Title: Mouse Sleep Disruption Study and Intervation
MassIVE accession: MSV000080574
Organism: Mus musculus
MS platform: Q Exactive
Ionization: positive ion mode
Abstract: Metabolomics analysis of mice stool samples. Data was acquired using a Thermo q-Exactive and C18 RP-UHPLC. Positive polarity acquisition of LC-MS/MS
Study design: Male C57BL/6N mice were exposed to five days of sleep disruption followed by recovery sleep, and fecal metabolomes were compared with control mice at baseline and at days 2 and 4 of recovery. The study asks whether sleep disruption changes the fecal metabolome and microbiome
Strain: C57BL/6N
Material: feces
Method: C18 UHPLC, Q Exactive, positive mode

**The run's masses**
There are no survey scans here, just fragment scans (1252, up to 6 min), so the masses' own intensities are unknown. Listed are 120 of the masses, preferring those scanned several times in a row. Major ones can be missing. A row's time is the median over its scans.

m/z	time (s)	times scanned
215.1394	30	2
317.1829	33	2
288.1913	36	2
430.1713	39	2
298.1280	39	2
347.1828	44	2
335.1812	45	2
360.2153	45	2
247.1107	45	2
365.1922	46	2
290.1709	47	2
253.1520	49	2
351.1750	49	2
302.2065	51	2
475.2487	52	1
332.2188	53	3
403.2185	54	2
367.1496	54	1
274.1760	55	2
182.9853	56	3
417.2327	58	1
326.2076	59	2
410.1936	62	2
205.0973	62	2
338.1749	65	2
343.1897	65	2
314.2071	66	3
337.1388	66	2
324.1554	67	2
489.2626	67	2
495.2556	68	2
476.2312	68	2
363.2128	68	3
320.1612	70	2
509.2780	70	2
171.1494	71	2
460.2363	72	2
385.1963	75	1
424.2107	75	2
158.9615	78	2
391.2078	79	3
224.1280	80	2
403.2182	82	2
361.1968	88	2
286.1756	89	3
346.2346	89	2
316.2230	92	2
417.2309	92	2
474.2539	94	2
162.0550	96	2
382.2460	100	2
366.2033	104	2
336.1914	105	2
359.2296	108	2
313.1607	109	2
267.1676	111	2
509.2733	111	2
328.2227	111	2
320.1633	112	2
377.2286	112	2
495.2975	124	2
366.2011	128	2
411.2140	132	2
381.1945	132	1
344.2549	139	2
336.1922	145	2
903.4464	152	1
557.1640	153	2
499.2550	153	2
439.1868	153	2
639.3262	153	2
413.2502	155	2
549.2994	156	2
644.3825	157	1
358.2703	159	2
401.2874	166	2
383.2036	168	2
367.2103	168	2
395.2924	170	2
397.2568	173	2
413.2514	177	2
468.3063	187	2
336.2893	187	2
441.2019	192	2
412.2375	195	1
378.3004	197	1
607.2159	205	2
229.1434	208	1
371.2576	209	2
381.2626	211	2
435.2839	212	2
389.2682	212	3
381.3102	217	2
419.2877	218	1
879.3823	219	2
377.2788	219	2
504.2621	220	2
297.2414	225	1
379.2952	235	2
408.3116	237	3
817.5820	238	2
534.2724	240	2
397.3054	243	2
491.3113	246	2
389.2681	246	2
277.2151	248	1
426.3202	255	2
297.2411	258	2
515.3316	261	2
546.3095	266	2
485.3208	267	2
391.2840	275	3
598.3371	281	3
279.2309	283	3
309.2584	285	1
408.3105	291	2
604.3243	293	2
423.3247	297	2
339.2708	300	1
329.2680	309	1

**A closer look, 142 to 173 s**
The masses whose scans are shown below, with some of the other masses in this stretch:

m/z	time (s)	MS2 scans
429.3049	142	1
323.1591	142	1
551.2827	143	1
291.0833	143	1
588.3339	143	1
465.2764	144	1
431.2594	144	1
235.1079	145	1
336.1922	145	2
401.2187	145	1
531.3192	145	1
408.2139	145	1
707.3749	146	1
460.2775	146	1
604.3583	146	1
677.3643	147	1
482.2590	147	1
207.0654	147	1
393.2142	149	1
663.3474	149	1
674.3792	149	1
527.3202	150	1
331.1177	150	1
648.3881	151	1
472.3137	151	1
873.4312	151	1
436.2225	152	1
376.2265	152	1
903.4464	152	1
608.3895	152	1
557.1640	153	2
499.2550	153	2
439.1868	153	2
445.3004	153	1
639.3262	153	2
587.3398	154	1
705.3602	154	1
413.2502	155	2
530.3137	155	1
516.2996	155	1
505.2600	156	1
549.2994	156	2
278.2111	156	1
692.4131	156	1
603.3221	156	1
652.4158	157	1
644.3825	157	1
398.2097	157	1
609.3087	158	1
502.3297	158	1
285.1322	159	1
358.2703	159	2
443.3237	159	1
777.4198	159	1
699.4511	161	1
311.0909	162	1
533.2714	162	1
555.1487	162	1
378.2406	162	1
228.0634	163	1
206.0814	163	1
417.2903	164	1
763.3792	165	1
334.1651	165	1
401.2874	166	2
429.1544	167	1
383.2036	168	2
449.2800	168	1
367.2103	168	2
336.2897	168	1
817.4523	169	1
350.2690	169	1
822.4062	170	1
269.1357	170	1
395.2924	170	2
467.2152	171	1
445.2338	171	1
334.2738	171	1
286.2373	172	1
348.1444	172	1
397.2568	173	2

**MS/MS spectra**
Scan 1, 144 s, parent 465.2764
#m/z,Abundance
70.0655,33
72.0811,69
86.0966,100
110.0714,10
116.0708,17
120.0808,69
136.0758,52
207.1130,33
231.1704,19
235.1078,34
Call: Small ions: 116.0708 C5H10NO2+, 86.0966 C5H12N+, 72.0811 C4H10N+, 70.0655 C4H8N+. Commonly read as 86.0966 (leucine or isoleucine immonium), 70.0655 (proline immonium), though other structures fit. Formula candidates: C25H41N2O4S+, score 0.13.

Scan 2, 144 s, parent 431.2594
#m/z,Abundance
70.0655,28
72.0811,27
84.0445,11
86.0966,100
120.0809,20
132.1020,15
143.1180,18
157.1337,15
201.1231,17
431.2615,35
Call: Small ions: 86.0966 C5H12N+, 84.0445 C4H6NO+, 72.0811 C4H10N+, 70.0655 C4H8N+. Commonly read as 86.0966 (leucine or isoleucine immonium), 70.0655 (proline immonium), though other structures fit.

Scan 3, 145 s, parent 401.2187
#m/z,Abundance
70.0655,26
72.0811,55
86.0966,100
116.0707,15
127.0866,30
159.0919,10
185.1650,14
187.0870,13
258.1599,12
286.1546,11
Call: [M+H]+ of C21H28N4O4; a weak lead is CC(C)C(N)C(=O)NC(Cc1c[nH]c2ccccc12)C(=O)N1CCCC1C(=O)O or something close to it. Confidence 0.51. Class: Carboxylic acids and derivatives.
Peak formulas, by exact mass:
286.1546: C16H20N3O2+ loss of C5H9NO2
258.1599: C15H20N3O+ loss of C6H9NO3
187.0870: C11H11N2O+
185.1650: C10H21N2O+
159.0919: C10H11N2+
127.0866: C6H11N2O+
116.0707: C5H10NO2+
86.0966: C5H12N+
72.0811: C4H10N+
70.0655: C4H8N+
Ranked candidates for C21H28N4O4 [M+H]+:
0.14 CC(C)C(N)C(=O)NC(Cc1c[nH]c2ccccc12)C(=O)N1CCCC1C(=O)O
0.86 not listed

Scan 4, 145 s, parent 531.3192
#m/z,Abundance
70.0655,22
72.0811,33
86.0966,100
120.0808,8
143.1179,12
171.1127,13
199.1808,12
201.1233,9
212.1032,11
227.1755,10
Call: Small ions: 86.0966 C5H12N+, 72.0811 C4H10N+, 70.0655 C4H8N+. Commonly read as 86.0966 (leucine or isoleucine immonium), 70.0655 (proline immonium), though other structures fit.

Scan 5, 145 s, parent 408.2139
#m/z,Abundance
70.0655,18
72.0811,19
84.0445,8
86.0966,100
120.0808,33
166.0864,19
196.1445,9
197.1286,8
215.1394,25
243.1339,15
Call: [M+H]+ of C20H29N3O6; a weak lead is Ile-Glu-Phe, CCC(C)C(N)C(=O)NC(CCC(=O)O)C(=O)NC(Cc1ccccc1)C(=O)O or something close to it. Confidence 0.52.
Peak formulas, by exact mass:
243.1339: C11H19N2O4+ loss of C9H11NO2
215.1394: C10H19N2O3+ loss of C10H11NO3
197.1286: C10H17N2O2+
196.1445: C10H18N3O+
166.0864: C9H12NO2+
86.0966: C5H12N+
84.0445: C4H6NO+
72.0811: C4H10N+
70.0655: C4H8N+
Ranked candidates for C20H29N3O6 [M+H]+:
0.34 Ile-Glu-Phe, CCC(C)C(N)C(=O)NC(CCC(=O)O)C(=O)NC(Cc1ccccc1)C(=O)O
0.09 Leu-Glu-Phe, CC(C)CC(N)C(=O)NC(CCC(=O)O)C(=O)NC(Cc1ccccc1)C(=O)O
0.04 Glu-Ile-Phe, CCC(C)C(NC(=O)C(N)CCC(=O)O)C(=O)NC(Cc1ccccc1)C(=O)O
0.53 not listed

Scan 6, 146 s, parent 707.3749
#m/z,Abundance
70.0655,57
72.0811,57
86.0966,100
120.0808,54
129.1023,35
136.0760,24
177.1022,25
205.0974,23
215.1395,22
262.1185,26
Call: Small ions: 86.0966 C5H12N+, 72.0811 C4H10N+, 70.0655 C4H8N+. Commonly read as 86.0966 (leucine or isoleucine immonium), 70.0655 (proline immonium), though other structures fit.

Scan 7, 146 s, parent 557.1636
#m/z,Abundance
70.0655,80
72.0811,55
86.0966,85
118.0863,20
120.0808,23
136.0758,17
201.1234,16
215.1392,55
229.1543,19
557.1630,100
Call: Small ions: 118.0863 C5H12NO2+, 86.0966 C5H12N+, 72.0811 C4H10N+, 70.0655 C4H8N+. Commonly read as 86.0966 (leucine or isoleucine immonium), 70.0655 (proline immonium), though other structures fit. Formula candidates: C23H29N2O14+, score 0.13.

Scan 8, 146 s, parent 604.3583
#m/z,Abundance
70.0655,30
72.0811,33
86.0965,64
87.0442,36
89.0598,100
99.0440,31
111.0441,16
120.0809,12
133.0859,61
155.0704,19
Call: Best ion formula, uncertain: C26H54NO14+. Confidence 0.81.
Peak formulas, by exact mass:
155.0704: C8H11O3+
133.0859: C6H13O3+
111.0441: C6H7O2+
99.0440: C5H7O2+
89.0598: C4H9O2+
87.0442: C4H7O2+

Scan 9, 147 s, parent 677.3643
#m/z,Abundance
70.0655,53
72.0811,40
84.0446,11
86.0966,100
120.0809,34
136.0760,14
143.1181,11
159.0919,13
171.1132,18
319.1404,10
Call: Small ions: 86.0966 C5H12N+, 84.0446 C4H6NO+, 72.0811 C4H10N+, 70.0655 C4H8N+. Commonly read as 86.0966 (leucine or isoleucine immonium), 70.0655 (proline immonium), though other structures fit.

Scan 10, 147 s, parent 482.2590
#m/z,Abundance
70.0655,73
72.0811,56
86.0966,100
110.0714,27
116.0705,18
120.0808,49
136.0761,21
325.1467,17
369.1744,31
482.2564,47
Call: Best ion formula, uncertain: C20H37N5NaO7+. This ion alone may not settle the call. Confidence 0.73.
Peak formulas, by exact mass:
482.2564: C20H37N5NaO7+ (precursor)
325.1467: C12H22N4NaO5+ loss of C8H15NO2
136.0761: C8H10NO+
116.0705: C5H10NO2+
110.0714: C5H8N3+
86.0966: C5H12N+
72.0811: C4H10N+
70.0655: C4H8N+

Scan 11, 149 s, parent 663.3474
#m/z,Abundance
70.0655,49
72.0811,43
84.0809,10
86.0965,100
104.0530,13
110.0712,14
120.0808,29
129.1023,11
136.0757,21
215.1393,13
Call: The ion is C30H47N8O9+. Confidence 0.91. Class: Polypeptides. This scan alone may not settle the call.
Peak formulas, by exact mass:
215.1393: C10H19N2O3+
136.0757: C8H10NO+
129.1023: C6H13N2O+
110.0712: C5H8N3+
86.0965: C5H12N+
84.0809: C5H10N+
72.0811: C4H10N+
70.0655: C4H8N+

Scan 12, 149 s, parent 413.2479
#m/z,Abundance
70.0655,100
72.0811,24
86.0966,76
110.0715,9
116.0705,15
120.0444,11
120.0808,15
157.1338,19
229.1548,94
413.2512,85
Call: Small ions: 116.0705 C5H10NO2+, 86.0966 C5H12N+, 72.0811 C4H10N+, 70.0655 C4H8N+. Commonly read as 86.0966 (leucine or isoleucine immonium), 70.0655 (proline immonium), though other structures fit. Formula candidates: C21H37N2O4S+, score 0.25.

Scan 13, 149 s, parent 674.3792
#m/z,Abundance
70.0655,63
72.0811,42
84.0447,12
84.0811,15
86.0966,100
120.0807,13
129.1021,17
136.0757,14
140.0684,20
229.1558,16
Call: Small ions: 86.0966 C5H12N+, 84.0811 C5H10N+, 84.0447 C4H6NO+, 72.0811 C4H10N+, 70.0655 C4H8N+. Commonly read as 86.0966 (leucine or isoleucine immonium), 70.0655 (proline immonium), though other structures fit.

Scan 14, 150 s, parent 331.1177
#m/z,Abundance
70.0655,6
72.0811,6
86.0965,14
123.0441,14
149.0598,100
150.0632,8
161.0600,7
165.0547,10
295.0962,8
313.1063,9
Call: Small ions: 86.0965 C5H12N+, 72.0811 C4H10N+, 70.0655 C4H8N+. Formula candidates: C10H25N2O6P2+, score 0.23.

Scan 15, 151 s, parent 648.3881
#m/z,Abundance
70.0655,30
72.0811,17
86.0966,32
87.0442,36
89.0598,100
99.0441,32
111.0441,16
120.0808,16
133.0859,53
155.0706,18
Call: Small ions: 89.0598 C4H9O2+, 87.0442 C4H7O2+, 86.0966 C5H12N+, 72.0811 C4H10N+, 70.0655 C4H8N+. Commonly read as 89.0598 (polyethylene glycol unit), 86.0966 (leucine or isoleucine immonium), 70.0655 (proline immonium), though other structures fit.

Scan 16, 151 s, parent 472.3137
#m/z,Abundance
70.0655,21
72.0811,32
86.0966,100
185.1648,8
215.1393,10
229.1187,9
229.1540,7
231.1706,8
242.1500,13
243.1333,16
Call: Likely formula C22H41N5O6 ([M+H]+, ion C22H42N5O6+). This scan alone may not settle the call. Confidence 0.78.
Peak formulas, by exact mass:
243.1333: C11H19N2O4+
242.1500: C11H20N3O3+
231.1706: C11H23N2O3+
229.1540: C11H21N2O3+
229.1187: C10H17N2O4+
215.1393: C10H19N2O3+
185.1648: C10H21N2O+
86.0966: C5H12N+
72.0811: C4H10N+
70.0655: C4H8N+

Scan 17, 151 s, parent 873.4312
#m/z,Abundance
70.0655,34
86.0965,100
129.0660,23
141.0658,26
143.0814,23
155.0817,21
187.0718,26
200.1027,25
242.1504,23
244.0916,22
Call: Small ions: 86.0965 C5H12N+, 70.0655 C4H8N+. Commonly read as 86.0965 (leucine or isoleucine immonium), 70.0655 (proline immonium), though other structures fit.

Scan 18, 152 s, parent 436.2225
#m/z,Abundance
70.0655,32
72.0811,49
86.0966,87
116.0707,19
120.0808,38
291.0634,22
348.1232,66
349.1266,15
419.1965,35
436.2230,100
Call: Likely formula C25H29N3O4 ([M+H]+, ion C25H30N3O4+). Confidence 0.87.
Peak formulas, by exact mass:
436.2230: C25H30N3O4+ (precursor)
419.1965: C25H27N2O4+ loss of NH3
348.1232: C21H18NO4+ loss of C4H12N2
116.0707: C5H10NO2+
86.0966: C5H12N+
72.0811: C4H10N+
70.0655: C4H8N+
Ranked candidates for C25H29N3O4 [M+H]+:
0.22 Cadabicine, O=C1C=Cc2ccc(O)c(c2)Oc2ccc(cc2)C=CC(=O)NCCCNCCCCN1
0.06 O=C1C=Cc2ccc(cc2)Oc2cc(ccc2O)C=CC(=O)NCCCNCCCCN1 (in silico)
0.72 not listed

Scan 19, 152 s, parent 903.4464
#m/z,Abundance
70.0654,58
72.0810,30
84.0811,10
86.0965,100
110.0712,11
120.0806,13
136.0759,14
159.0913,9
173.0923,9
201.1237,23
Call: Small ions: 159.0913 C10H11N2+, 86.0965 C5H12N+, 84.0811 C5H10N+, 72.0810 C4H10N+, 70.0654 C4H8N+. Commonly read as 86.0965 (leucine or isoleucine immonium), 70.0654 (proline immonium), though other structures fit.

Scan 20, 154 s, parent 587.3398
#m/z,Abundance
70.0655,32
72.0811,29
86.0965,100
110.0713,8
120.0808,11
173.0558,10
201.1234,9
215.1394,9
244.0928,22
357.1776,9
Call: Likely formula C26H46N6O9 ([M+H]+, ion C26H47N6O9+). Confidence 0.71.
Peak formulas, by exact mass:
357.1776: C15H25N4O6+
244.0928: C9H14N3O5+
215.1394: C10H19N2O3+
201.1234: C9H17N2O3+
110.0713: C5H8N3+
86.0965: C5H12N+
72.0811: C4H10N+
70.0655: C4H8N+

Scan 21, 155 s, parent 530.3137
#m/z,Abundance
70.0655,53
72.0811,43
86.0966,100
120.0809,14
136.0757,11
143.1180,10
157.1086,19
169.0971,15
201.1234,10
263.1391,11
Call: Small ions: 86.0966 C5H12N+, 72.0811 C4H10N+, 70.0655 C4H8N+. Commonly read as 86.0966 (leucine or isoleucine immonium), 70.0655 (proline immonium), though other structures fit.

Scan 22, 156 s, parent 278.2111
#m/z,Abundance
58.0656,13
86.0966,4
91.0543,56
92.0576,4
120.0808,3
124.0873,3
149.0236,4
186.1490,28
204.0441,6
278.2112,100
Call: Likely formula C17H28NO2 ([M]+, ion C17H28NO2+). Confidence 0.87. Class: Benzene and substituted derivatives.
Peak formulas, by exact mass:
278.2112: C17H28NO2+ (precursor)
186.1490: C10H20NO2+ loss of C7H8
91.0543: C7H7+ loss of C10H21NO2
86.0966: C5H12N+ loss of C12H16O2
58.0656: C3H8N+
Ranked candidates for C17H28NO2 [M]+:
0.24 C[N+](C)(CCCCCCCC(=O)O)Cc1ccccc1 (in silico)
0.76 not listed

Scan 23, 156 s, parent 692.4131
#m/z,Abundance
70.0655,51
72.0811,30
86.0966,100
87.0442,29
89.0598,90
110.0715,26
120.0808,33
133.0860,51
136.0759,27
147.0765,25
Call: Small ions: 89.0598 C4H9O2+, 87.0442 C4H7O2+, 86.0966 C5H12N+, 72.0811 C4H10N+, 70.0655 C4H8N+. Commonly read as 89.0598 (polyethylene glycol unit), 86.0966 (leucine or isoleucine immonium), 70.0655 (proline immonium), though other structures fit.

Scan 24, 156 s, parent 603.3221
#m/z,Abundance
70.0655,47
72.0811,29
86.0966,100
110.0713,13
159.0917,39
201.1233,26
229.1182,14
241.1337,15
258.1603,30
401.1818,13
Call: Small ions: 86.0966 C5H12N+, 72.0811 C4H10N+, 70.0655 C4H8N+. Commonly read as 86.0966 (leucine or isoleucine immonium), 70.0655 (proline immonium), though other structures fit.

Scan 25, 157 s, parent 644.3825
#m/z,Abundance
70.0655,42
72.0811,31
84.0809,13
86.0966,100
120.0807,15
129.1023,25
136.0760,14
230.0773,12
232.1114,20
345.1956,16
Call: Small ions: 86.0966 C5H12N+, 84.0809 C5H10N+, 72.0811 C4H10N+, 70.0655 C4H8N+. Commonly read as 86.0966 (leucine or isoleucine immonium), 70.0655 (proline immonium), though other structures fit.

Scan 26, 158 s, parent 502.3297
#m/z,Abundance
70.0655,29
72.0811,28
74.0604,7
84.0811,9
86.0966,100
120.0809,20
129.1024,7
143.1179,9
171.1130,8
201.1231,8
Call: Small ions: 86.0966 C5H12N+, 84.0811 C5H10N+, 74.0604 C3H8NO+, 72.0811 C4H10N+, 70.0655 C4H8N+. Commonly read as 86.0966 (leucine or isoleucine immonium), 70.0655 (proline immonium), though other structures fit.

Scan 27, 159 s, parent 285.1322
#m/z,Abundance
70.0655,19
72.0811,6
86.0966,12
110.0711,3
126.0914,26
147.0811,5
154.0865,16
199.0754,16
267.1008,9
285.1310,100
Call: Small ions: 86.0966 C5H12N+, 72.0811 C4H10N+, 70.0655 C4H8N+. Commonly read as 86.0966 (leucine or isoleucine immonium), 70.0655 (proline immonium), though other structures fit. Formula candidates: C15H17N4O2+, score 0.38.

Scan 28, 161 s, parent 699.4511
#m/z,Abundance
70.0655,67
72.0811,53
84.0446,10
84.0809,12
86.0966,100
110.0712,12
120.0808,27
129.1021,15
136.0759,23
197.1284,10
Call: Small ions: 86.0966 C5H12N+, 84.0809 C5H10N+, 84.0446 C4H6NO+, 72.0811 C4H10N+, 70.0655 C4H8N+. Commonly read as 86.0966 (leucine or isoleucine immonium), 70.0655 (proline immonium), though other structures fit.

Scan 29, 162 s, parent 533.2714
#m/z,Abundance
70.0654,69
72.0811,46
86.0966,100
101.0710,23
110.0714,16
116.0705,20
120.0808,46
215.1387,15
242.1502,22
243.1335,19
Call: Small ions: 116.0705 C5H10NO2+, 101.0710 C4H9N2O+, 86.0966 C5H12N+, 72.0811 C4H10N+, 70.0654 C4H8N+. Commonly read as 86.0966 (leucine or isoleucine immonium), 70.0654 (proline immonium), though other structures fit.

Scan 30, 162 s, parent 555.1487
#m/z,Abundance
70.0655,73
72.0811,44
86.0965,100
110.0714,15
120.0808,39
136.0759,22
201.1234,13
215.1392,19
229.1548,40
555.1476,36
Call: Small ions: 86.0965 C5H12N+, 72.0811 C4H10N+, 70.0655 C4H8N+. Commonly read as 86.0965 (leucine or isoleucine immonium), 70.0655 (proline immonium), though other structures fit.

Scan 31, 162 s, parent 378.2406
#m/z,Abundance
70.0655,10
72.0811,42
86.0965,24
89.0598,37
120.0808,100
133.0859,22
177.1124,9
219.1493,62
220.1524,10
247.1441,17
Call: Likely formula C20H31N3O4 ([M+H]+, ion C20H32N3O4+). Confidence 0.98.
Peak formulas, by exact mass:
247.1441: C14H19N2O2+ loss of C6H13NO2
219.1493: C13H19N2O+ loss of C7H13NO3
86.0965: C5H12N+
72.0811: C4H10N+
70.0655: C4H8N+
Ranked candidates for C20H31N3O4 [M+H]+:
0.06 Phe-Val-Leu, CC(C)CC(NC(=O)C(NC(=O)C(N)Cc1ccccc1)C(C)C)C(=O)O
0.05 Phe-Val-Ile, CCC(C)C(NC(=O)C(NC(=O)C(N)Cc1ccccc1)C(C)C)C(=O)O
0.89 not listed

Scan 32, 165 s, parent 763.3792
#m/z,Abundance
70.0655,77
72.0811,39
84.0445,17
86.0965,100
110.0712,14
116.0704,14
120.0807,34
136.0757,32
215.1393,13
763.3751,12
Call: Likely formula C36H52N8O9 ([M+Na]+, ion C36H52N8NaO9+). Confidence 0.83. Class: Polypeptides. This ion alone may not settle the call.
Peak formulas, by exact mass:
763.3751: C36H52N8NaO9+ (precursor)
136.0757: C8H10NO+
116.0704: C5H10NO2+
110.0712: C5H8N3+
86.0965: C5H12N+
84.0445: C4H6NO+
72.0811: C4H10N+
70.0655: C4H8N+

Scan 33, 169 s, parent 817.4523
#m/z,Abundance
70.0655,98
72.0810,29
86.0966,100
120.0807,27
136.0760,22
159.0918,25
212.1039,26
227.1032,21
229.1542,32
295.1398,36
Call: Best ion formula, uncertain: C39H61N8O11+. Confidence 0.56.
Peak formulas, by exact mass:
229.1542: C11H21N2O3+
212.1039: C9H14N3O3+
159.0918: C10H11N2+
136.0760: C8H10NO+
86.0966: C5H12N+
72.0810: C4H10N+
70.0655: C4H8N+

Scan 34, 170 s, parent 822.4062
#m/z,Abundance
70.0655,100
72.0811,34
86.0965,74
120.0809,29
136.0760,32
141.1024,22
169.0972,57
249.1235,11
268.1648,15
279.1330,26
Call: Likely formula C41H55N7O11 ([M+H]+, ion C41H56N7O11+). Confidence 0.87. Class: Carboxylic acids and derivatives. This scan alone may not settle the call.
Peak formulas, by exact mass:
279.1330: C14H19N2O4+
268.1648: C13H22N3O3+
249.1235: C13H17N2O3+
169.0972: C8H13N2O2+
141.1024: C7H13N2O+
136.0760: C8H10NO+
86.0965: C5H12N+
72.0811: C4H10N+
70.0655: C4H8N+

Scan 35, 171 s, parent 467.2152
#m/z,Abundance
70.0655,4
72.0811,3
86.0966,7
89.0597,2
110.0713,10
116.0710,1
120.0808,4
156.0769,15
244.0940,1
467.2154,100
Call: [M+Na]+ of C24H32N2O6; best candidate, uncertain: JBIR-94, COc1cc(CCC(=O)NCCCCNC(=O)CCc2ccc(O)c(OC)c2)ccc1O. This ion alone may not settle the call. Confidence 0.54.
Peak formulas, by exact mass:
467.2154: C24H32N2NaO6+ (precursor)
244.0940: C12H15NNaO3+
116.0710: C5H10NO2+
86.0966: C5H12N+
72.0811: C4H10N+
70.0655: C4H8N+

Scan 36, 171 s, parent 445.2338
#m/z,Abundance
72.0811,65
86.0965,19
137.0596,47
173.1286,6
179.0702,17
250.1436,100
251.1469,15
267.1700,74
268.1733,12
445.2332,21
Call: Elutes with scan 35, and the two masses fit one molecule, C24H32N2O6, as [M+Na]+ there and [M+H]+ here. [M+H]+ of C24H32N2O6; best candidate, uncertain: JBIR-94, COc1cc(CCC(=O)NCCCCNC(=O)CCc2ccc(O)c(OC)c2)ccc1O. Confidence 0.69. Class: Phenols.
Peak formulas, by exact mass:
445.2332: C24H33N2O6+ (precursor)
267.1700: C14H23N2O3+ loss of C10H10O3
250.1436: C14H20NO3+ loss of C10H13NO3
179.0702: C10H11O3+
173.1286: C8H17N2O2+
137.0596: C8H9O2+
86.0965: C5H12N+
72.0811: C4H10N+
Ranked candidates for C24H32N2O6 [M+H]+:
0.69 JBIR-94, COc1cc(CCC(=O)NCCCCNC(=O)CCc2ccc(O)c(OC)c2)ccc1O
0.31 not listed

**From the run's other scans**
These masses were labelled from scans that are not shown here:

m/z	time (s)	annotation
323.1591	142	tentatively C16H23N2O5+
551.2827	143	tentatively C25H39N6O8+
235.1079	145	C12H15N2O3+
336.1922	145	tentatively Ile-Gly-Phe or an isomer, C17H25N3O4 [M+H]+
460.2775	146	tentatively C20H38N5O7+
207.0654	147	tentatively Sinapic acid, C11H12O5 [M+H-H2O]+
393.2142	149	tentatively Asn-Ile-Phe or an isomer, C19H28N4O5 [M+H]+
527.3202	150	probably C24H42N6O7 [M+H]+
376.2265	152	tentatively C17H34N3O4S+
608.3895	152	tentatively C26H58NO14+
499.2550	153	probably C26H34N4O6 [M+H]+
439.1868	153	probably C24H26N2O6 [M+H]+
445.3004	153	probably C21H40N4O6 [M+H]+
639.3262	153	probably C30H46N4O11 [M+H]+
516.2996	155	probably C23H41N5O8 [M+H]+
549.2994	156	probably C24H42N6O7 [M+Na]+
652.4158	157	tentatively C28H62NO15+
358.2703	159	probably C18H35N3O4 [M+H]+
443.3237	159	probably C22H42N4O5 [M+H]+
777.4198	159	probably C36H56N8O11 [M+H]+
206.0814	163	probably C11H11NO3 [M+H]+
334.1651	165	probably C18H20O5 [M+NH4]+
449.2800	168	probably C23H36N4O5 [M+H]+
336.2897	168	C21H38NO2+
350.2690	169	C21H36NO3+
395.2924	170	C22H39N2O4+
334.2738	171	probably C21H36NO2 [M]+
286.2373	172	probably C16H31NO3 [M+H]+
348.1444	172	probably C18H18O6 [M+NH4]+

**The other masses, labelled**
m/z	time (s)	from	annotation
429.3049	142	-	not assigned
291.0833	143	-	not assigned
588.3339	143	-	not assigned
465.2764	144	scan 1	not assigned
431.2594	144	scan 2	not assigned
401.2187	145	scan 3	tentatively CC(C)C(N)C(=O)NC(Cc1c[nH]c2ccccc12)C(=O)N1CCCC1C(=O)O or an isomer, C21H28N4O4 [M+H]+
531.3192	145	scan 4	not assigned
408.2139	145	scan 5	tentatively Ile-Glu-Phe or an isomer, C20H29N3O6 [M+H]+
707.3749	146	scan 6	not assigned
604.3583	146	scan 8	tentatively C26H54NO14+, in a PEG-type series, so probably a contaminant
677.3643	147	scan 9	not assigned
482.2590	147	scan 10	tentatively C20H37N5NaO7+
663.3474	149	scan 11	probably C30H47N8O9+
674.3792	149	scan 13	not assigned
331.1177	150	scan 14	not assigned
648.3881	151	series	probably a PEG-type polymer or detergent, in a series with steps of C2H4O
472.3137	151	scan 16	probably C22H41N5O6 [M+H]+
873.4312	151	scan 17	not assigned
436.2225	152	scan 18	probably C25H29N3O4 [M+H]+
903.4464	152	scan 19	not assigned
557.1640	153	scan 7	not assigned
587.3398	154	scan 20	probably C26H46N6O9 [M+H]+
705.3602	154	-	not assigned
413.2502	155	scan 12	not assigned
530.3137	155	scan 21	not assigned
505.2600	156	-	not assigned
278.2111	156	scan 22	probably C17H28NO2 [M]+
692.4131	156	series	probably a PEG-type polymer or detergent, in a series with steps of C2H4O
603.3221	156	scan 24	not assigned
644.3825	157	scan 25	not assigned
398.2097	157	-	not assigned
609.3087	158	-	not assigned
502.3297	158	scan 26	not assigned
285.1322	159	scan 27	not assigned
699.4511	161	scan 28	not assigned
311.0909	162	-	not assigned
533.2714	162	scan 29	not assigned
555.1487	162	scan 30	not assigned
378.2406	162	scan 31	probably C20H31N3O4 [M+H]+
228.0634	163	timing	probably [M+Na]+ of the molecule that gives 206.0814 (C11H11NO3)
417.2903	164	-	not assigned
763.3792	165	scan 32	probably C36H52N8O9 [M+Na]+
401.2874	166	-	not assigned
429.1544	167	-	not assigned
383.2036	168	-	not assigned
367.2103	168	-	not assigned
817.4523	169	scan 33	tentatively C39H61N8O11+
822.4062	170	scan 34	probably C41H55N7O11 [M+H]+
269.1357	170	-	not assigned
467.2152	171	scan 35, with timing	probably [M+Na]+ of the molecule that gives 445.2338 (tentatively JBIR-94)
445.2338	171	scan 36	tentatively JBIR-94, C24H32N2O6 [M+H]+
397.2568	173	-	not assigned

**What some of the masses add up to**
- At 163 s, 2 masses probably come from one molecule, C11H11NO3: 206.0814 [M+H]+ and 228.0634 [M+Na]+.
- At 171 s, 2 masses probably come from one molecule, tentatively JBIR-94 (C24H32N2O6): 445.2338 [M+H]+ and 467.2152 [M+Na]+.